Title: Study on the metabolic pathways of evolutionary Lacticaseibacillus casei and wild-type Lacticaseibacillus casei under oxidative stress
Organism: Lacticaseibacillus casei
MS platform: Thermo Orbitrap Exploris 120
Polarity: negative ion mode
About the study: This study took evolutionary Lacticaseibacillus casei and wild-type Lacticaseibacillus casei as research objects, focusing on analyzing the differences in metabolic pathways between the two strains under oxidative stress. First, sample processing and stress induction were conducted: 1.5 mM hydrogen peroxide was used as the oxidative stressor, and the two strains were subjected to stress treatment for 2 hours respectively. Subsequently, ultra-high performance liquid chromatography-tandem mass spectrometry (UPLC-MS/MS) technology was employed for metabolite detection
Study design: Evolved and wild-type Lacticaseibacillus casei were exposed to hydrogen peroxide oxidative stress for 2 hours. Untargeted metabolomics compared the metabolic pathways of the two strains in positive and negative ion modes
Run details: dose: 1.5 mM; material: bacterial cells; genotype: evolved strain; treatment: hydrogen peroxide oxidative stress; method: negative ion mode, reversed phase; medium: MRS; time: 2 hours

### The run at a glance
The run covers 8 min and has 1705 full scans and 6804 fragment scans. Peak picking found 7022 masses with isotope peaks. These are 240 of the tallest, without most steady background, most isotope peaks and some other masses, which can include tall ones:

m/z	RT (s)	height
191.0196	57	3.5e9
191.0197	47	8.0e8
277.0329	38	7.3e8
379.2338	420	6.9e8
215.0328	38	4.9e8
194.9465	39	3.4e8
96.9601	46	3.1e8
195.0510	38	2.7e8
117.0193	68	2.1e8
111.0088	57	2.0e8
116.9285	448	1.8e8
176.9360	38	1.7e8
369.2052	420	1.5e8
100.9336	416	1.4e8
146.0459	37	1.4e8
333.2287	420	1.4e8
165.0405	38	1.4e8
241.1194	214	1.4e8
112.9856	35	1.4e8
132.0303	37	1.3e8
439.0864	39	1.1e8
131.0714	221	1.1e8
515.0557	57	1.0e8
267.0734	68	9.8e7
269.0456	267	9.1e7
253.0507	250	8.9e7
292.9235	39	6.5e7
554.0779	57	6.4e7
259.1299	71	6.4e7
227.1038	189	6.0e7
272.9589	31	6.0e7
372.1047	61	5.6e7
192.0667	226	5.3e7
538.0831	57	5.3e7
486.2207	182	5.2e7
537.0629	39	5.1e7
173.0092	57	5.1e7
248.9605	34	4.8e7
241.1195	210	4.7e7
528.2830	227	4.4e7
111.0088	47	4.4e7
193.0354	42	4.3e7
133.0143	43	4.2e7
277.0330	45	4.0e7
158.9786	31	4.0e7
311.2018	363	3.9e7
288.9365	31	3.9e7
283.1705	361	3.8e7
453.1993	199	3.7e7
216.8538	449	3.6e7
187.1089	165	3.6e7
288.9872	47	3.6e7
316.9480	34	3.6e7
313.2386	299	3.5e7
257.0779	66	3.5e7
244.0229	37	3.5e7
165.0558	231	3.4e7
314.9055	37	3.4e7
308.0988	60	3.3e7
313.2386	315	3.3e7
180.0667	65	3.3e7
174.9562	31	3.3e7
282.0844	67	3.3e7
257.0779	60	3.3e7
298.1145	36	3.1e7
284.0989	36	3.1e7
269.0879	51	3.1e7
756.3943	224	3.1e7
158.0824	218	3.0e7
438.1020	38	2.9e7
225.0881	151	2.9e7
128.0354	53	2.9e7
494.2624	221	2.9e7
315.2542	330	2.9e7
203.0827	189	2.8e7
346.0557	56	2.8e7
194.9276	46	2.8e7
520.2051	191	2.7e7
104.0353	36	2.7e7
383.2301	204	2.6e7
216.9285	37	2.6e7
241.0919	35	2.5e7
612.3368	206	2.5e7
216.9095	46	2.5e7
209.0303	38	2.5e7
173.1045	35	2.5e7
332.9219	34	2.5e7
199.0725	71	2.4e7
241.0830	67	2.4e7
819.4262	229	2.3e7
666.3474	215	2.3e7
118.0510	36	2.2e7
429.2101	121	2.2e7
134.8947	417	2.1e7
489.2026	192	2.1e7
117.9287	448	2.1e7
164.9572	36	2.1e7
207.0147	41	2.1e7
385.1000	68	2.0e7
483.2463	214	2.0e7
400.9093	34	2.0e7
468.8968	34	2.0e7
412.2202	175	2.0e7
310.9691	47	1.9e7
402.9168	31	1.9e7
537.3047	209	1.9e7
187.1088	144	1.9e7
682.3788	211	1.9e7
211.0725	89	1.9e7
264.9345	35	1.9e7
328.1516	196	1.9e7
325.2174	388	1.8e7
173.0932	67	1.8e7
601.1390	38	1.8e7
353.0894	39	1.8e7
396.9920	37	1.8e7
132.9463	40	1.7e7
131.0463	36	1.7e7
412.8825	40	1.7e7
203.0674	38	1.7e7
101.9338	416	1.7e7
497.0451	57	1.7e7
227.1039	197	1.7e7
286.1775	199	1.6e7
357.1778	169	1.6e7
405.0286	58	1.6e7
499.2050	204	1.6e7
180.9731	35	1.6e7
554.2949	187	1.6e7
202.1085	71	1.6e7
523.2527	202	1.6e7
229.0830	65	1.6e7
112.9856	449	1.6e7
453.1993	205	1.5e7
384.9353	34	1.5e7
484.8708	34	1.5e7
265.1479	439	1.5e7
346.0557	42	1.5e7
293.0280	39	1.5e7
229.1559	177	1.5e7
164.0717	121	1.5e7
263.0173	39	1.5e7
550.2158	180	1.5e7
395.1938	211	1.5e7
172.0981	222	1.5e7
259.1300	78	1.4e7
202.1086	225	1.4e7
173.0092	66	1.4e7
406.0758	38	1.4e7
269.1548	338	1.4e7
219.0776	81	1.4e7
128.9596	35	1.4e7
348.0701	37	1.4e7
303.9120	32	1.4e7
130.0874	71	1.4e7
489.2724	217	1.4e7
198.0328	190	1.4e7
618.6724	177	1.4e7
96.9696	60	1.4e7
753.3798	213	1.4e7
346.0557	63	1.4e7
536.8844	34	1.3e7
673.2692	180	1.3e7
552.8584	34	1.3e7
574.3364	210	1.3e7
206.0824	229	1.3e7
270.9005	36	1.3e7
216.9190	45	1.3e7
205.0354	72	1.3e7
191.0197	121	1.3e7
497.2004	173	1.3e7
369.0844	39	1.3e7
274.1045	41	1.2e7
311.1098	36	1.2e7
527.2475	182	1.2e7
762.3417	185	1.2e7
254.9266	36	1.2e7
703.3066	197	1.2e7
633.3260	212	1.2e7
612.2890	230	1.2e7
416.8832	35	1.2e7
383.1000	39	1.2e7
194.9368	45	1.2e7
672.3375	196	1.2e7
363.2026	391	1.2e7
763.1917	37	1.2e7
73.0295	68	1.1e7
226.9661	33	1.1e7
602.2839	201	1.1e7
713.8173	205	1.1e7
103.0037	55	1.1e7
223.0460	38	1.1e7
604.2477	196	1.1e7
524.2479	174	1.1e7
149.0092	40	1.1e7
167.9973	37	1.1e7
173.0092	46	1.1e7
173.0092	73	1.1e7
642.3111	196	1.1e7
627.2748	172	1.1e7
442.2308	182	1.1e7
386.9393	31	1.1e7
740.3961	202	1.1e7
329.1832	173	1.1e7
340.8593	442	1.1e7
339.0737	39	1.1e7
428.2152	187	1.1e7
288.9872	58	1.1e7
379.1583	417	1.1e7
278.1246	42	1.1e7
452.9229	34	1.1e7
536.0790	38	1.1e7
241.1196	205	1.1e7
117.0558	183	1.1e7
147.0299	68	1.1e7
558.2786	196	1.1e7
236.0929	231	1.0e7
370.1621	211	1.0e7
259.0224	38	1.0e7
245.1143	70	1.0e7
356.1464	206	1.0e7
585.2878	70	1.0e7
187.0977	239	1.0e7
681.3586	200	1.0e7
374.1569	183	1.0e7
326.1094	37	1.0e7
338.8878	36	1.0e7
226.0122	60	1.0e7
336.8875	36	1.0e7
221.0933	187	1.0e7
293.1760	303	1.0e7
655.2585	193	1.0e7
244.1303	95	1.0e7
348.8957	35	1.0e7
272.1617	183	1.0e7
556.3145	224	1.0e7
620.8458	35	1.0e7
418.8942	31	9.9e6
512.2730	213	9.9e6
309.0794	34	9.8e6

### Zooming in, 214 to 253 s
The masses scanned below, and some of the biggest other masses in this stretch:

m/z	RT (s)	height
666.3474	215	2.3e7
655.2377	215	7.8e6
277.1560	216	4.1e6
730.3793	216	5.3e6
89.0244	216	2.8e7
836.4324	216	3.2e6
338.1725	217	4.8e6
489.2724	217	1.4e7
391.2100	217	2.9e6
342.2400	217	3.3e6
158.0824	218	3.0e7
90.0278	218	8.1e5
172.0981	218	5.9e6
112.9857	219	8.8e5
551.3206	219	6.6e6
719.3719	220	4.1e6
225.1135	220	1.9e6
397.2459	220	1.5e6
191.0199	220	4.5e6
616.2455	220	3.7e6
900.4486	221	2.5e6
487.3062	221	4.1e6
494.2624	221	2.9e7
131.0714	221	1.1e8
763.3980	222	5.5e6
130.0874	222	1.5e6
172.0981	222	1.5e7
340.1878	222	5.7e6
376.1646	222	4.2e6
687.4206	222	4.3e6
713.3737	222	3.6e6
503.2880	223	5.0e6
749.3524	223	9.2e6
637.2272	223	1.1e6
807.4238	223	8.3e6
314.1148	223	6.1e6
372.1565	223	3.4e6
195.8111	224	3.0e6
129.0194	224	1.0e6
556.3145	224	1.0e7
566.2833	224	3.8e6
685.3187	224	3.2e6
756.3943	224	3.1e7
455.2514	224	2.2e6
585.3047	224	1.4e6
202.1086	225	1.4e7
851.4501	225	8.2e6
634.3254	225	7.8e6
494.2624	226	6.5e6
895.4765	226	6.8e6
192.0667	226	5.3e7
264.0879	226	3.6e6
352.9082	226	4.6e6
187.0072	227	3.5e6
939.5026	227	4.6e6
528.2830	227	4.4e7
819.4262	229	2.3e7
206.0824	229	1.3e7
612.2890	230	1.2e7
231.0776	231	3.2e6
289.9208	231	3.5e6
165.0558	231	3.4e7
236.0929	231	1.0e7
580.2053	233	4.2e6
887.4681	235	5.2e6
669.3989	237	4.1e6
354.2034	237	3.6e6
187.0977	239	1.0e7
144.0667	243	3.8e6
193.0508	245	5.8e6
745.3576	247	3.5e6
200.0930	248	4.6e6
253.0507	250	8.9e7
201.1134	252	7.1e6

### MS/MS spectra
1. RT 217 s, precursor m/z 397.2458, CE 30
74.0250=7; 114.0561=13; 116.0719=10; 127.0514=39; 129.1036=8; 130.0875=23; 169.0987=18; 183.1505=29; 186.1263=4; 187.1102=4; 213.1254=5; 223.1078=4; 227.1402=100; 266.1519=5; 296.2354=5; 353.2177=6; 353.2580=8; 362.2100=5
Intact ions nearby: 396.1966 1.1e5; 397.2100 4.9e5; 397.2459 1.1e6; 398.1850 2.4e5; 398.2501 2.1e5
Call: Candidate ion formulas, none certain: C19H33N4O5-, score 0.63. The first would be C19H34N4O5 as [M-H]-. If C19H33N4O5-: assigned ions: 266.1519 C13H20N3O3-, 227.1402 C11H19N2O3-, 213.1254 C10H17N2O3-, 183.1505 C10H19N2O-, 169.0987 C8H13N2O2-, 130.0875 C6H12NO2-, 129.1036 C6H13N2O-, 127.0514 C5H7N2O2-, 116.0719 C5H10NO2-, 114.0561 C5H8NO2-, 74.0250 C2H4NO2-. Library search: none.

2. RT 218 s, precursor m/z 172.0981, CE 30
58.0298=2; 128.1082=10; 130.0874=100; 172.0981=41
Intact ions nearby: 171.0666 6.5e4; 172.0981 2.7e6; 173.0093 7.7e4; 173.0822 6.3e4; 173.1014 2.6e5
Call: [M-H]- of C8H15NO3; a weak lead is N-acetyl-l-leucine, CC(=O)NC(CC(C)C)C(=O)O or something close to it. Likely class: Carboxylic acids and derivatives.
Peak formulas, by exact mass:
128.1082: C7H14NO- (loss of CO2)
130.0874: C6H12NO2- (loss of C2H2O)
172.0981: precursor

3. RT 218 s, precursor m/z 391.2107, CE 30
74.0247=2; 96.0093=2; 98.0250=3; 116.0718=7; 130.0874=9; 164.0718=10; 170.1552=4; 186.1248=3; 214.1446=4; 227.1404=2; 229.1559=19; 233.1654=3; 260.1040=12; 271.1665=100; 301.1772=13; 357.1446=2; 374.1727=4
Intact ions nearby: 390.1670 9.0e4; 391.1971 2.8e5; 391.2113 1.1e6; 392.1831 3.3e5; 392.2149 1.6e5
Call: Low-mass fragments fit 130.0874 C6H12NO2-, 116.0718 C5H10NO2-. No formula scored well. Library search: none.

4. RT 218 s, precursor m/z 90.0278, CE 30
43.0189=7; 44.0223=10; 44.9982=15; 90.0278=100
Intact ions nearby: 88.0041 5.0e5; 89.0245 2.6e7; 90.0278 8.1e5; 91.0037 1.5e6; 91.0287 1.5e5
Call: The ion is C3H5O3-. What was isolated is the M+1 isotope of that ion.

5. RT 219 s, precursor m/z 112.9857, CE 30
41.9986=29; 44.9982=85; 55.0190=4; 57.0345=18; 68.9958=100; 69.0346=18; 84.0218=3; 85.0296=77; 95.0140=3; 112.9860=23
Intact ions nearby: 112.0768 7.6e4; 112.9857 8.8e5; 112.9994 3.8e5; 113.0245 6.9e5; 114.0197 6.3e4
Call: Tentatively Trifluoroacetic acid, O=C(O)C(F)(F)F (C2HF3O2, [M-H]-). The spectrum may be mixed.

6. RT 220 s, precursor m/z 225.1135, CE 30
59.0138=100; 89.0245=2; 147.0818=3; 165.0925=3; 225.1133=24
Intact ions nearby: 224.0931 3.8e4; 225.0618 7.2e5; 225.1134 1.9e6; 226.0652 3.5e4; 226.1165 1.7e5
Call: C12H17O4-; most likely C12H18O4 as [M-H]-. No structure assigned.
Chance of each structure for C12H18O4 [M-H]-:
12-hydroxyjasmonic acid, O=C(O)CC1CCC(=O)C1CC=CCCO, p=0.42
4'-hydroxyjasmonic acid, CC(O)C=CCC1C(=O)CCC1CC(=O)O, p=0.06
not listed, p=0.52
Peak formulas, by exact mass:
59.0138: C2H3O2-
225.1133: precursor

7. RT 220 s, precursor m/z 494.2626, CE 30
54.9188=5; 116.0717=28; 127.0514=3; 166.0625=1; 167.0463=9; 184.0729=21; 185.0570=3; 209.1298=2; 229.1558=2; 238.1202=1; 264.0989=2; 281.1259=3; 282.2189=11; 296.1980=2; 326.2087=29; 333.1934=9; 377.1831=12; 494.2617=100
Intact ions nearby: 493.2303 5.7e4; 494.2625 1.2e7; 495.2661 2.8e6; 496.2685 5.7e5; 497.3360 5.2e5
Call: C23H36N5O7-; most likely C23H37N5O7 as [M-H]-. No structure assigned. Likely class: Polypeptides.
Peak formulas, by exact mass:
116.0717: C5H10NO2-
127.0514: C5H7N2O2-
166.0625: C7H8N3O2-
167.0463: C7H7N2O3-
184.0729: C7H10N3O3-
185.0570: C7H9N2O4-
209.1298: C11H17N2O2-
229.1558: C11H21N2O3-
238.1202: C11H16N3O3-
264.0989: C12H14N3O4-
281.1259: C12H17N4O4-
282.2189: C15H28N3O2-
296.1980: C15H26N3O3-
326.2087: C16H28N3O4-
333.1934: C17H25N4O3-
377.1831: C18H25N4O5-
494.2617: precursor

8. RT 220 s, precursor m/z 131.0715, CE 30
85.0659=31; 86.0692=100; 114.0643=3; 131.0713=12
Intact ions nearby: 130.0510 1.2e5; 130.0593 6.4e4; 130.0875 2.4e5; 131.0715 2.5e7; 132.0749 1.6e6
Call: The ion is C6H11O3-. Much of the strong signal is not assigned to this ion.

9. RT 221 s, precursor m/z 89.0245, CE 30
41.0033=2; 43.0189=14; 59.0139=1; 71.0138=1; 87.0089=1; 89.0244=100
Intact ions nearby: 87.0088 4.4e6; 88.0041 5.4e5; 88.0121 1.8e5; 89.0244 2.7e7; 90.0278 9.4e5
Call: The ion is C3H5O3-.
Peak formulas, by exact mass:
41.0033: C2HO- (loss of CH4O2)
43.0189: C2H3O- (loss of CH2O2)
59.0139: C2H3O2- (loss of CH2O)
71.0138: C3H3O2- (loss of H2O)
89.0244: precursor

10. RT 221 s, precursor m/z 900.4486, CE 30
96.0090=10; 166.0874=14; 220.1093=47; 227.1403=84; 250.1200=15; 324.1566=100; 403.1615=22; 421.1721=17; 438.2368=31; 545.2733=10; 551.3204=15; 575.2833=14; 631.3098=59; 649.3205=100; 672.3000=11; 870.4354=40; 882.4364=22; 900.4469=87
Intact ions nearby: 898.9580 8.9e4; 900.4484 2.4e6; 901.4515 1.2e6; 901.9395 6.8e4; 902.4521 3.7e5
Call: C42H62N9O13-; most likely C42H63N9O13 as [M-H]-. No structure assigned.
Peak formulas, by exact mass:
96.0090: C4H2NO2-
166.0874: C9H12NO2-
220.1093: C11H14N3O2-
227.1403: C11H19N2O3-
250.1200: C12H16N3O3-
324.1566: C15H22N3O5-
551.3204: C26H43N6O7-
649.3205: C30H45N6O10-
672.3000: C31H42N7O10-
870.4354: C41H60N9O12- (loss of CH2O)
882.4364: C42H60N9O12- (loss of H2O)
900.4469: precursor

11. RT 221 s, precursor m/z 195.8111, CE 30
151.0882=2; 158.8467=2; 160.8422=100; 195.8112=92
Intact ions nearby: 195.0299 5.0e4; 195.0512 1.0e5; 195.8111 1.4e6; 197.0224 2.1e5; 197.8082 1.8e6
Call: Likely inorganic or metal-containing ion.

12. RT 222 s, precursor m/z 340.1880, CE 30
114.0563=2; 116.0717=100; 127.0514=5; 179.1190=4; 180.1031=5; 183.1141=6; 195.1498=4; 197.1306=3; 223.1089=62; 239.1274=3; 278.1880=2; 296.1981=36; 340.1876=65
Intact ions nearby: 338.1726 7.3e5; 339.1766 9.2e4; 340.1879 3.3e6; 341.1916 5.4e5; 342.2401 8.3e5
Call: The ion is C16H26N3O5-.
Peak formulas, by exact mass:
116.0717: C5H10NO2-
127.0514: C5H7N2O2-
179.1190: C10H15N2O-
180.1031: C10H14NO2-
183.1141: C9H15N2O2-
223.1089: C11H15N2O3-
296.1981: C15H26N3O3- (loss of CO2)
340.1876: precursor

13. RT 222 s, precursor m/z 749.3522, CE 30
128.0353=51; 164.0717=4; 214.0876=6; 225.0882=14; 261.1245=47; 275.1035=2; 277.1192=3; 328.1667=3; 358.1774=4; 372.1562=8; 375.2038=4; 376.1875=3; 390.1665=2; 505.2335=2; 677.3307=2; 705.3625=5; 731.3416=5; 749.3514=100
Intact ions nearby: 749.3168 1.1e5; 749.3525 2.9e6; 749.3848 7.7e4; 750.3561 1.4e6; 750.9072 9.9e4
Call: C38H49N6O10-; most likely C38H50N6O10 as [M-H]-. No structure assigned. Likely class: Carboxylic acids and derivatives.
Chance of each structure for C38H50N6O10 [M-H]-:
CC(C)C(NC(=O)C1CCCN1C(=O)C(N)Cc1ccc(O)cc1)C(=O)NC(CCC(=O)O)C(=O)N1CCCC1C(=O)NC(Cc1ccccc1)C(=O)O, p=0.47
CC(C)C(NC(=O)C(N)Cc1ccc(O)cc1)C(=O)N1CCCC1C(=O)NC(CCC(=O)O)C(=O)N1CCCC1C(=O)NC(Cc1ccccc1)C(=O)O, p=0.10
not listed, p=0.43
Peak formulas, by exact mass:
128.0353: C5H6NO3-
164.0717: C9H10NO2-
214.0876: C13H12NO2-
225.0882: C10H13N2O4-
261.1245: C14H17N2O3-
277.1192: C14H17N2O4-
328.1667: C18H22N3O3-
358.1774: C19H24N3O4-
372.1562: C19H22N3O5-
375.2038: C19H27N4O4-
376.1875: C19H26N3O5-
677.3307: C35H45N6O8- (loss of C3H4O2)
705.3625: C37H49N6O8- (loss of CO2)
731.3416: C38H47N6O9- (loss of H2O)
749.3514: precursor

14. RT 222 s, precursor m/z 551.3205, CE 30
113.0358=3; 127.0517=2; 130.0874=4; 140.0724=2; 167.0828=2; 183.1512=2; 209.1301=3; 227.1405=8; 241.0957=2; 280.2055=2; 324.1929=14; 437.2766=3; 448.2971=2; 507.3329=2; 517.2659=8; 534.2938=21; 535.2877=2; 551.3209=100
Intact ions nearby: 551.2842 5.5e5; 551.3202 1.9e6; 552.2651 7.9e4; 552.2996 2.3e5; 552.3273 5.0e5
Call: [M-H]- of C26H44N6O7; a weak lead is CCC(C)C(NC(=O)C(N)CC(N)=O)C(=O)N1CCCC1C(=O)N1CCCC1C(=O)NC(CC(C)C)C(=O)O or something close to it. Likely class: Polypeptides.
Chance of each structure for C26H44N6O7 [M-H]-:
CCC(C)C(NC(=O)C(N)CC(N)=O)C(=O)N1CCCC1C(=O)N1CCCC1C(=O)NC(CC(C)C)C(=O)O, p=0.10
not listed, p=0.90
Peak formulas, by exact mass:
113.0358: C4H5N2O2-
127.0517: C5H7N2O2-
130.0874: C6H12NO2-
140.0724: C7H10NO2-
167.0828: C8H11N2O2-
183.1512: C10H19N2O-
209.1301: C11H17N2O2-
227.1405: C11H19N2O3-
324.1929: C16H26N3O4-
437.2766: C22H37N4O5-
534.2938: C26H40N5O7- (loss of NH3)
535.2877: C25H39N6O7- (loss of CH4)
551.3209: precursor

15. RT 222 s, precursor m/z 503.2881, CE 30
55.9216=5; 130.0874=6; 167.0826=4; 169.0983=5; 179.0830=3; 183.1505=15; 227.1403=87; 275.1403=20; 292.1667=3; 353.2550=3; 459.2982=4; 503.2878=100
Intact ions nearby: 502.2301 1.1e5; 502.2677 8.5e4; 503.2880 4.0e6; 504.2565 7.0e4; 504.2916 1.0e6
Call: The ion is C26H39N4O6-.
Peak formulas, by exact mass:
130.0874: C6H12NO2-
167.0826: C8H11N2O2-
169.0983: C8H13N2O2-
183.1505: C10H19N2O-
227.1403: C11H19N2O3-
275.1403: C15H19N2O3-
459.2982: C25H39N4O4- (loss of CO2)
503.2878: precursor

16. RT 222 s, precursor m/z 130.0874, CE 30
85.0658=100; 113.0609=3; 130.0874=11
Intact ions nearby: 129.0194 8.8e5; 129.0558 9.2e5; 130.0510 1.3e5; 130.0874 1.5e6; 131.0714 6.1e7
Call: The ion is C6H12NO2-.
Peak formulas, by exact mass:
85.0658: C5H9O- (loss of CH3NO)
130.0874: precursor

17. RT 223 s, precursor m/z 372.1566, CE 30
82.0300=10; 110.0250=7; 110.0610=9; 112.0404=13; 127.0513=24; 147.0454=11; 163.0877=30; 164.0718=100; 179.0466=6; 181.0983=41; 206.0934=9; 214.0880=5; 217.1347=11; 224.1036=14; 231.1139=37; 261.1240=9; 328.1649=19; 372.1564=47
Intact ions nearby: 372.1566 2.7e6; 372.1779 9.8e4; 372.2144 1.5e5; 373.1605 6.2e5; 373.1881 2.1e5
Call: Comes out with scan 13, which has this ion among its fragments, so it may be a piece broken off in the ion source. Going by this scan only: C19H22N3O5-; most likely C19H23N3O5 as [M-H]-. No structure assigned.
Chance of each structure for C19H23N3O5 [M-H]-:
O=C1CCC(C(=O)N2CCCC2C(=O)NC(Cc2ccccc2)C(=O)O)N1 (in silico), p=0.21
not listed, p=0.79
Peak formulas, by exact mass:
82.0300: C4H4NO-
110.0250: C5H4NO2-
110.0610: C6H8NO-
112.0404: C5H6NO2-
127.0513: C5H7N2O2-
147.0454: C9H7O2-
163.0877: C9H11N2O-
164.0718: C9H10NO2-
179.0466: C8H7N2O3-
181.0983: C9H13N2O2-
206.0934: C10H12N3O2-
214.0880: C13H12NO2-
217.1347: C13H17N2O-
224.1036: C10H14N3O3-
231.1139: C13H15N2O2-
261.1240: C14H17N2O3-
372.1564: precursor

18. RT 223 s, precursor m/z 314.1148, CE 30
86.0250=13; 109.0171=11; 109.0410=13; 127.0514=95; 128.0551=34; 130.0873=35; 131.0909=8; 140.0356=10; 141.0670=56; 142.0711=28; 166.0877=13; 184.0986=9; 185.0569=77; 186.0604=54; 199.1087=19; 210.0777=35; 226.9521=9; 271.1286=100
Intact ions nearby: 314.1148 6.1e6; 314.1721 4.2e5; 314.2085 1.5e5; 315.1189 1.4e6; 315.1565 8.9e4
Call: Best ion formula, uncertain: C16H16N3O4-.
Peak formulas, by exact mass:
86.0250: C3H4NO2-
109.0171: C5H3NO2-•
109.0410: C5H5N2O-
127.0514: C5H7N2O2-
140.0356: C6H6NO3-
141.0670: C6H9N2O2-
166.0877: C9H12NO2-
185.0569: C7H9N2O4-
210.0777: C10H12NO4-

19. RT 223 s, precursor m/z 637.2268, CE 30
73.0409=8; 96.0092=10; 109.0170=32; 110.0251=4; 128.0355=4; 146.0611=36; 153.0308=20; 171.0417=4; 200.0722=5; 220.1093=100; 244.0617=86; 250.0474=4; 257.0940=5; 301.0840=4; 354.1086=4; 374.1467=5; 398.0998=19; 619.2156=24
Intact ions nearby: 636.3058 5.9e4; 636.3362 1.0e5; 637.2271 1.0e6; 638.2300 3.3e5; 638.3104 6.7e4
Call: The ion is C30H33N6O10-. This ion alone may not settle the call.
Peak formulas, by exact mass:
73.0409: C2H5N2O-
96.0092: C4H2NO2-
109.0170: C5H3NO2-•
146.0611: C9H8NO-
153.0308: C6H5N2O3-
200.0722: C12H10NO2-
220.1093: C11H14N3O2-
244.0617: C13H10NO4-
250.0474: C10H8N3O5-
257.0940: C14H13N2O3-
398.0998: C19H16N3O7-
619.2156: C30H31N6O9- (loss of H2O)

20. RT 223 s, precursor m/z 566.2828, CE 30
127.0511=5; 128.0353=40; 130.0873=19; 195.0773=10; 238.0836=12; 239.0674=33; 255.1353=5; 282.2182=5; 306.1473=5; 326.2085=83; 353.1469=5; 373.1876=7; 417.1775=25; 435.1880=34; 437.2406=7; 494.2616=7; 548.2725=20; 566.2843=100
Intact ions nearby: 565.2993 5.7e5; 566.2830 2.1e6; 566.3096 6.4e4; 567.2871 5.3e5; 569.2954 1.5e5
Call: C26H40N5O9-; most likely C26H41N5O9 as [M-H]-. No structure assigned. Likely class: Polypeptides.
Peak formulas, by exact mass:
127.0511: C5H7N2O2-
128.0353: C5H6NO3-
130.0873: C6H12NO2-
195.0773: C9H11N2O3-
238.0836: C10H12N3O4-
239.0674: C10H11N2O5-
255.1353: C12H19N2O4-
282.2182: C15H28N3O2-
326.2085: C16H28N3O4-
353.1469: C15H21N4O6-
417.1775: C20H25N4O6-
435.1880: C20H27N4O7-
437.2406: C21H33N4O6-
494.2616: C23H36N5O7- (loss of C3H4O2)
548.2725: C26H38N5O8- (loss of H2O)
566.2843: precursor

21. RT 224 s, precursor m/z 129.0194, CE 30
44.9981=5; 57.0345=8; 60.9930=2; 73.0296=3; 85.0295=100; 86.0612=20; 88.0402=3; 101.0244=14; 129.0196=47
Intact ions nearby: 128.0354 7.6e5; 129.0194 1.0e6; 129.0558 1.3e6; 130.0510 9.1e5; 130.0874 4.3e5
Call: C5H5O4-; most likely C5H6O4 as [M-H]-. No structure assigned.
Chance of each structure for C5H6O4 [M-H]-:
Citraconic acid, CC(=CC(=O)O)C(=O)O, p=0.20
2-methyl-3,4-dioxobutanoic acid, CC(C(=O)O)C(=O)C=O, p=0.07
O=C1CCC(C(=O)O)O1, p=0.04
2,5-dioxopentanoic acid, O=CCCC(=O)C(=O)O, p=0.04
not listed, p=0.65
Peak formulas, by exact mass:
44.9981: CHO2- (loss of C4H4O2)
57.0345: C3H5O- (loss of C2O3)
85.0295: C4H5O2- (loss of CO2)
101.0244: C4H5O3- (loss of CO)
129.0196: precursor

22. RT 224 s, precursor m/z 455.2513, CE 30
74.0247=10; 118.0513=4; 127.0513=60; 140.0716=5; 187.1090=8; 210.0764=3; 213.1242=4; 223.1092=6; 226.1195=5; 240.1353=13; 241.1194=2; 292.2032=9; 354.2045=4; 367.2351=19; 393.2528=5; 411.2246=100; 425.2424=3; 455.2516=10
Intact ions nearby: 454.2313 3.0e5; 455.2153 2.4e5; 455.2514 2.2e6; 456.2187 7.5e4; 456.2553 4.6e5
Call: C21H35N4O7-; most likely C21H36N4O7 as [M-H]-. No structure assigned. Likely class: Polypeptides.
Peak formulas, by exact mass:
74.0247: C2H4NO2-
118.0513: C4H8NO3-
127.0513: C5H7N2O2-
140.0716: C7H10NO2-
187.1090: C8H15N2O3-
223.1092: C11H15N2O3-
226.1195: C10H16N3O3-
240.1353: C11H18N3O3-
292.2032: C16H26N3O2-
367.2351: C18H31N4O4- (loss of C3H4O3)
411.2246: C19H31N4O6- (loss of C2H4O)
455.2516: precursor

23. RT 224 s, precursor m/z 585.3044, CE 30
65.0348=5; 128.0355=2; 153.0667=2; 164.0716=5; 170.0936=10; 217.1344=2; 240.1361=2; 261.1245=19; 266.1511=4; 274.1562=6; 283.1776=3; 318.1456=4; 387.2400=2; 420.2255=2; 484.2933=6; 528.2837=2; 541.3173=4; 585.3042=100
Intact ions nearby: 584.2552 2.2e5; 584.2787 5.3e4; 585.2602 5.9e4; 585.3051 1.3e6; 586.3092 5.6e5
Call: C29H41N6O7-; most likely C29H42N6O7 as [M-H]-. No structure assigned. Likely class: Polypeptides.
Chance of each structure for C29H42N6O7 [M-H]-:
CC(C)CC(NC(=O)C1CCCN1C(=O)CN)C(=O)NCC(=O)N1CCCC1C(=O)NC(Cc1ccccc1)C(=O)O (in silico), p=0.07
CCC(C)C(NC(=O)C1CCCN1C(=O)CN)C(=O)NCC(=O)N1CCCC1C(=O)NC(Cc1ccccc1)C(=O)O (in silico), p=0.05
not listed, p=0.88
Peak formulas, by exact mass:
128.0355: C5H6NO3-
153.0667: C7H9N2O2-
164.0716: C9H10NO2-
170.0936: C7H12N3O2-
217.1344: C13H17N2O-
240.1361: C11H18N3O3-
261.1245: C14H17N2O3-
266.1511: C13H20N3O3-
274.1562: C15H20N3O2-
283.1776: C13H23N4O3-
318.1456: C16H20N3O4-
420.2255: C20H30N5O5-
484.2933: C26H38N5O4-
528.2837: C27H38N5O6- (loss of C2H3NO)
585.3042: precursor

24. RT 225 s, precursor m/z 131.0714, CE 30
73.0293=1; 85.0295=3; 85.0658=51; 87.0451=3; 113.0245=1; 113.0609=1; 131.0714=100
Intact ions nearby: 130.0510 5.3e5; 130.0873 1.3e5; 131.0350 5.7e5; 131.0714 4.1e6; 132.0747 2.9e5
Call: The ion is C6H11O3-.
Peak formulas, by exact mass:
85.0295: C4H5O2- (loss of C2H6O)
85.0658: C5H9O- (loss of CH2O2)
87.0451: C4H7O2- (loss of C2H4O)
131.0714: precursor

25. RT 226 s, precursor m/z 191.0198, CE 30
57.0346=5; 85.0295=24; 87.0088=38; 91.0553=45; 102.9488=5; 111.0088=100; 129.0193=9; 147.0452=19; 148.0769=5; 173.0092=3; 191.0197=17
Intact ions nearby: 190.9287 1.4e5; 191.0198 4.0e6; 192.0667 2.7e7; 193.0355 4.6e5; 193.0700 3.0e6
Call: [M-H]- of C6H8O7; probably Citric acid, O=C(O)CC(O)(CC(=O)O)C(=O)O or a near isomer. Likely class: Carboxylic acids and derivatives.
Chance of each structure for C6H8O7 [M-H]-:
Citric acid, O=C(O)CC(O)(CC(=O)O)C(=O)O, p=0.45
not listed, p=0.55
Peak formulas, by exact mass:
57.0346: C3H5O-
85.0295: C4H5O2-
87.0088: C3H3O3-
111.0088: C5H3O3- (loss of CH4O4)
129.0193: C5H5O4- (loss of CH2O3)
191.0197: precursor

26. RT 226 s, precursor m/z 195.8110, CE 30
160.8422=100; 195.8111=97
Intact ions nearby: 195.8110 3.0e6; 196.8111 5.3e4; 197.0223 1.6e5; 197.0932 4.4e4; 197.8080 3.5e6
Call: Likely inorganic or metal-containing ion. This scan alone may not settle the call.

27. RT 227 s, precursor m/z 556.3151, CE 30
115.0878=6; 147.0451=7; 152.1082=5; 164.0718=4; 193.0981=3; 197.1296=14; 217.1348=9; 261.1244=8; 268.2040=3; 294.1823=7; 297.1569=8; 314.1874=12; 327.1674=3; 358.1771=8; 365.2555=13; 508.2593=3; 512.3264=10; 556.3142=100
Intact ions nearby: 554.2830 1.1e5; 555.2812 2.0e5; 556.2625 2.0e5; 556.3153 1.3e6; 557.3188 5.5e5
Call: [M-H]- of C29H43N5O6; probably CC(C)C(N)C(=O)NC(C(=O)N1CCCC1C(=O)N1CCCC1C(=O)NC(Cc1ccccc1)C(=O)O)C(C)C or a near isomer.
Peak formulas, by exact mass:
115.0878: C5H11N2O-
147.0451: C9H7O2-
152.1082: C9H14NO-
164.0718: C9H10NO2-
193.0981: C10H13N2O2-
197.1296: C10H17N2O2-
217.1348: C13H17N2O-
261.1244: C14H17N2O3-
294.1823: C15H24N3O3-
297.1569: C13H21N4O4-
314.1874: C18H24N3O2-
327.1674: C14H23N4O5-
358.1771: C19H24N3O4-
365.2555: C19H33N4O3-
556.3142: precursor

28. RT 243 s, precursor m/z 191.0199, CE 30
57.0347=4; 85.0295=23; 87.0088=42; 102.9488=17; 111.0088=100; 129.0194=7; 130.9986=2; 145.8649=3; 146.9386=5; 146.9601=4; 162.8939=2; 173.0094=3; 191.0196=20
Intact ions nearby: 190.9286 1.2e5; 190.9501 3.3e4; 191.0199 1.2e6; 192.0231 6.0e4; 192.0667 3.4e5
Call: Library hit: Citric acid; C6H8O7; [M-H]-; O=C(O)CC(O)(CC(=O)O)C(=O)O. (Carboxylic acids and derivatives).
Peak formulas, by exact mass:
57.0347: C3H5O-
85.0295: C4H5O2-
87.0088: C3H3O3-
111.0088: C5H3O3- (loss of CH4O4)
129.0194: C5H5O4- (loss of CH2O3)
173.0094: C6H5O6- (loss of H2O)
191.0196: precursor

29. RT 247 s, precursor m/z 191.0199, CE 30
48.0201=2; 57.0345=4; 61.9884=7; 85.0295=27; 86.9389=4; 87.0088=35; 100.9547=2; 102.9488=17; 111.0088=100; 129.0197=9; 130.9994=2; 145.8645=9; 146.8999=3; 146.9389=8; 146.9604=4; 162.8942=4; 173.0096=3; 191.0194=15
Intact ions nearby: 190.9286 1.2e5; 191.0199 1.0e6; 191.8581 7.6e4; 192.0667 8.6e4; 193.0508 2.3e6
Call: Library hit: Citric acid; C6H8O7; [M-H]-; O=C(O)CC(O)(CC(=O)O)C(=O)O. Belongs to Carboxylic acids and derivatives.
Peak formulas, by exact mass:
57.0345: C3H5O-
85.0295: C4H5O2-
87.0088: C3H3O3-
111.0088: C5H3O3- (loss of CH4O4)
129.0197: C5H5O4- (loss of CH2O3)
173.0096: C6H5O6- (loss of H2O)
191.0194: precursor

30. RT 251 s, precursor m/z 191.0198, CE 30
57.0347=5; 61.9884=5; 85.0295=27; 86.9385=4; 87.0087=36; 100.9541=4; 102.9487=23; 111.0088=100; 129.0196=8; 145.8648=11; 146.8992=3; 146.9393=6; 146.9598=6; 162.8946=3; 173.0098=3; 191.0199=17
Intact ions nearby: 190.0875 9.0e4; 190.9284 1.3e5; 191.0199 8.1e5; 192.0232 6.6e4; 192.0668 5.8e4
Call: C6H8O7, seen as [M-H]-. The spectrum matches Citric acid, O=C(O)CC(O)(CC(=O)O)C(=O)O (MSI level 2). Belongs to Carboxylic acids and derivatives.
Peak formulas, by exact mass:
57.0347: C3H5O-
85.0295: C4H5O2-
87.0087: C3H3O3-
111.0088: C5H3O3- (loss of CH4O4)
129.0196: C5H5O4- (loss of CH2O3)
173.0098: C6H5O6- (loss of H2O)
191.0199: precursor

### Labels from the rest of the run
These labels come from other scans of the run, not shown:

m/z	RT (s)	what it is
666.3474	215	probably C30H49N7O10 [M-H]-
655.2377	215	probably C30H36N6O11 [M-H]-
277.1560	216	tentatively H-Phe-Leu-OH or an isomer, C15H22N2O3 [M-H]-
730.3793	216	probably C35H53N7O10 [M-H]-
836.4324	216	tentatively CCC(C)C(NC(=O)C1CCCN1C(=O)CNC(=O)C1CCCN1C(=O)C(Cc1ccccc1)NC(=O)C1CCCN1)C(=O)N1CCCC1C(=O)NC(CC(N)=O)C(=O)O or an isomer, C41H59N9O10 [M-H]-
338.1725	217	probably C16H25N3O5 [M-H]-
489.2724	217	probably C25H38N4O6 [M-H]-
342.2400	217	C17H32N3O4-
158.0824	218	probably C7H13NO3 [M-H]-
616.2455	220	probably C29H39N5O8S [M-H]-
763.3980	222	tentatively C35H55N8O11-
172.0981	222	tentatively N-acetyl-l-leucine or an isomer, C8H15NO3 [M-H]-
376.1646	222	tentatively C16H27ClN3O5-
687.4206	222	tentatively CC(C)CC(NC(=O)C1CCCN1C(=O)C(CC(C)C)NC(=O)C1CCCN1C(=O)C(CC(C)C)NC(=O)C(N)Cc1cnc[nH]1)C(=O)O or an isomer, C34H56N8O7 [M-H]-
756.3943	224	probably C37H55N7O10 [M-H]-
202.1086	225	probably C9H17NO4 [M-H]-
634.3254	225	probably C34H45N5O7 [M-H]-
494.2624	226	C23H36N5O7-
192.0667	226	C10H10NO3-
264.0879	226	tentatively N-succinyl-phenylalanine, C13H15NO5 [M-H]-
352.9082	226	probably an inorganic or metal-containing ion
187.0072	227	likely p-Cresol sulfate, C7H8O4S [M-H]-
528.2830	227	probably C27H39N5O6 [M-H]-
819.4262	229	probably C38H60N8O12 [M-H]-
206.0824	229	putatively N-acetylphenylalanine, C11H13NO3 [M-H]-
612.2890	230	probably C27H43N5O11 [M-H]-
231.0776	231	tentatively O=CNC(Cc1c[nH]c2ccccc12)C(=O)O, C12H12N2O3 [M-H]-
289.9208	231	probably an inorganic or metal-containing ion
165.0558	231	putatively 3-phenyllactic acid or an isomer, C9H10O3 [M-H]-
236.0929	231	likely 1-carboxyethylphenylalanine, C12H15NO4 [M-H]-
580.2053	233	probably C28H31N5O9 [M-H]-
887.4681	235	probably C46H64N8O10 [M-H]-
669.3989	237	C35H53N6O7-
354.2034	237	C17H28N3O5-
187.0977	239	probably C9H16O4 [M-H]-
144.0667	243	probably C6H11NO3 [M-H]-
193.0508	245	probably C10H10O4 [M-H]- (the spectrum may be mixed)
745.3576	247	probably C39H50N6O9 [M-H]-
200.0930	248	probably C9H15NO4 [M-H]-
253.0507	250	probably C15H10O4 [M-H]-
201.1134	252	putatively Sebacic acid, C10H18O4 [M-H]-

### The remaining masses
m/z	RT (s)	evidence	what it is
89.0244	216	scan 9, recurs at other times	C3H5O3- (perhaps background, or a peak's tail)
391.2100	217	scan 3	unknown
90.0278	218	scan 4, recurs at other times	perhaps an isotope peak of C3H5O3- (perhaps background, or a peak's tail)
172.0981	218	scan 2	tentatively N-acetyl-l-leucine or an isomer, C8H15NO3 [M-H]-
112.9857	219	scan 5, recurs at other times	tentatively Trifluoroacetic acid, C2HF3O2 [M-H]- (the spectrum may be mixed), usually a lab contaminant (perhaps background, or a peak's tail)
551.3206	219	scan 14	tentatively CCC(C)C(NC(=O)C(N)CC(N)=O)C(=O)N1CCCC1C(=O)N1CCCC1C(=O)NC(CC(C)C)C(=O)O or an isomer, C26H44N6O7 [M-H]-
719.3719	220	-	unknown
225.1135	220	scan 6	probably C12H18O4 [M-H]-
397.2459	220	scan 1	unknown
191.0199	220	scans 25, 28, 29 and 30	likely Citric acid or an isomer, C6H8O7 [M-H]-
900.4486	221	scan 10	probably C42H63N9O13 [M-H]-
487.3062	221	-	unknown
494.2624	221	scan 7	probably C23H37N5O7 [M-H]-
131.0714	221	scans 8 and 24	probably C6H11O3- (the spectrum may be mixed)
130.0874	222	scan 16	C6H12NO2-
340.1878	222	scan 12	C16H26N3O5-
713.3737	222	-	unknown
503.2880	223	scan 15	C26H39N4O6-
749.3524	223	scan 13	probably C38H50N6O10 [M-H]-
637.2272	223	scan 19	probably C30H33N6O10-
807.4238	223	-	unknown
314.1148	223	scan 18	tentatively C16H16N3O4-
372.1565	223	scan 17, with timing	C19H22N3O5-, probably an in-source fragment of the molecule that gives 749.3524 (C38H50N6O10)
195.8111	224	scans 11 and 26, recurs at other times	probably an inorganic or metal-containing ion (perhaps background, or a peak's tail)
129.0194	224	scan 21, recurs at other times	probably C5H6O4 [M-H]- (perhaps background, or a peak's tail)
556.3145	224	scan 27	likely CC(C)C(N)C(=O)NC(C(=O)N1CCCC1C(=O)N1CCCC1C(=O)NC(Cc1ccccc1)C(=O)O)C(C)C or an isomer, C29H43N5O6 [M-H]-
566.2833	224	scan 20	probably C26H41N5O9 [M-H]-
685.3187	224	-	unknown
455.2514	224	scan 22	probably C21H36N4O7 [M-H]-
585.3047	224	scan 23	probably C29H42N6O7 [M-H]-
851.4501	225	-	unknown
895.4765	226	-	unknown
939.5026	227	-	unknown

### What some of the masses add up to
- At 223 s, 2 masses probably come from one molecule, C38H50N6O10: 749.3524 [M-H]- and 372.1565 fragment.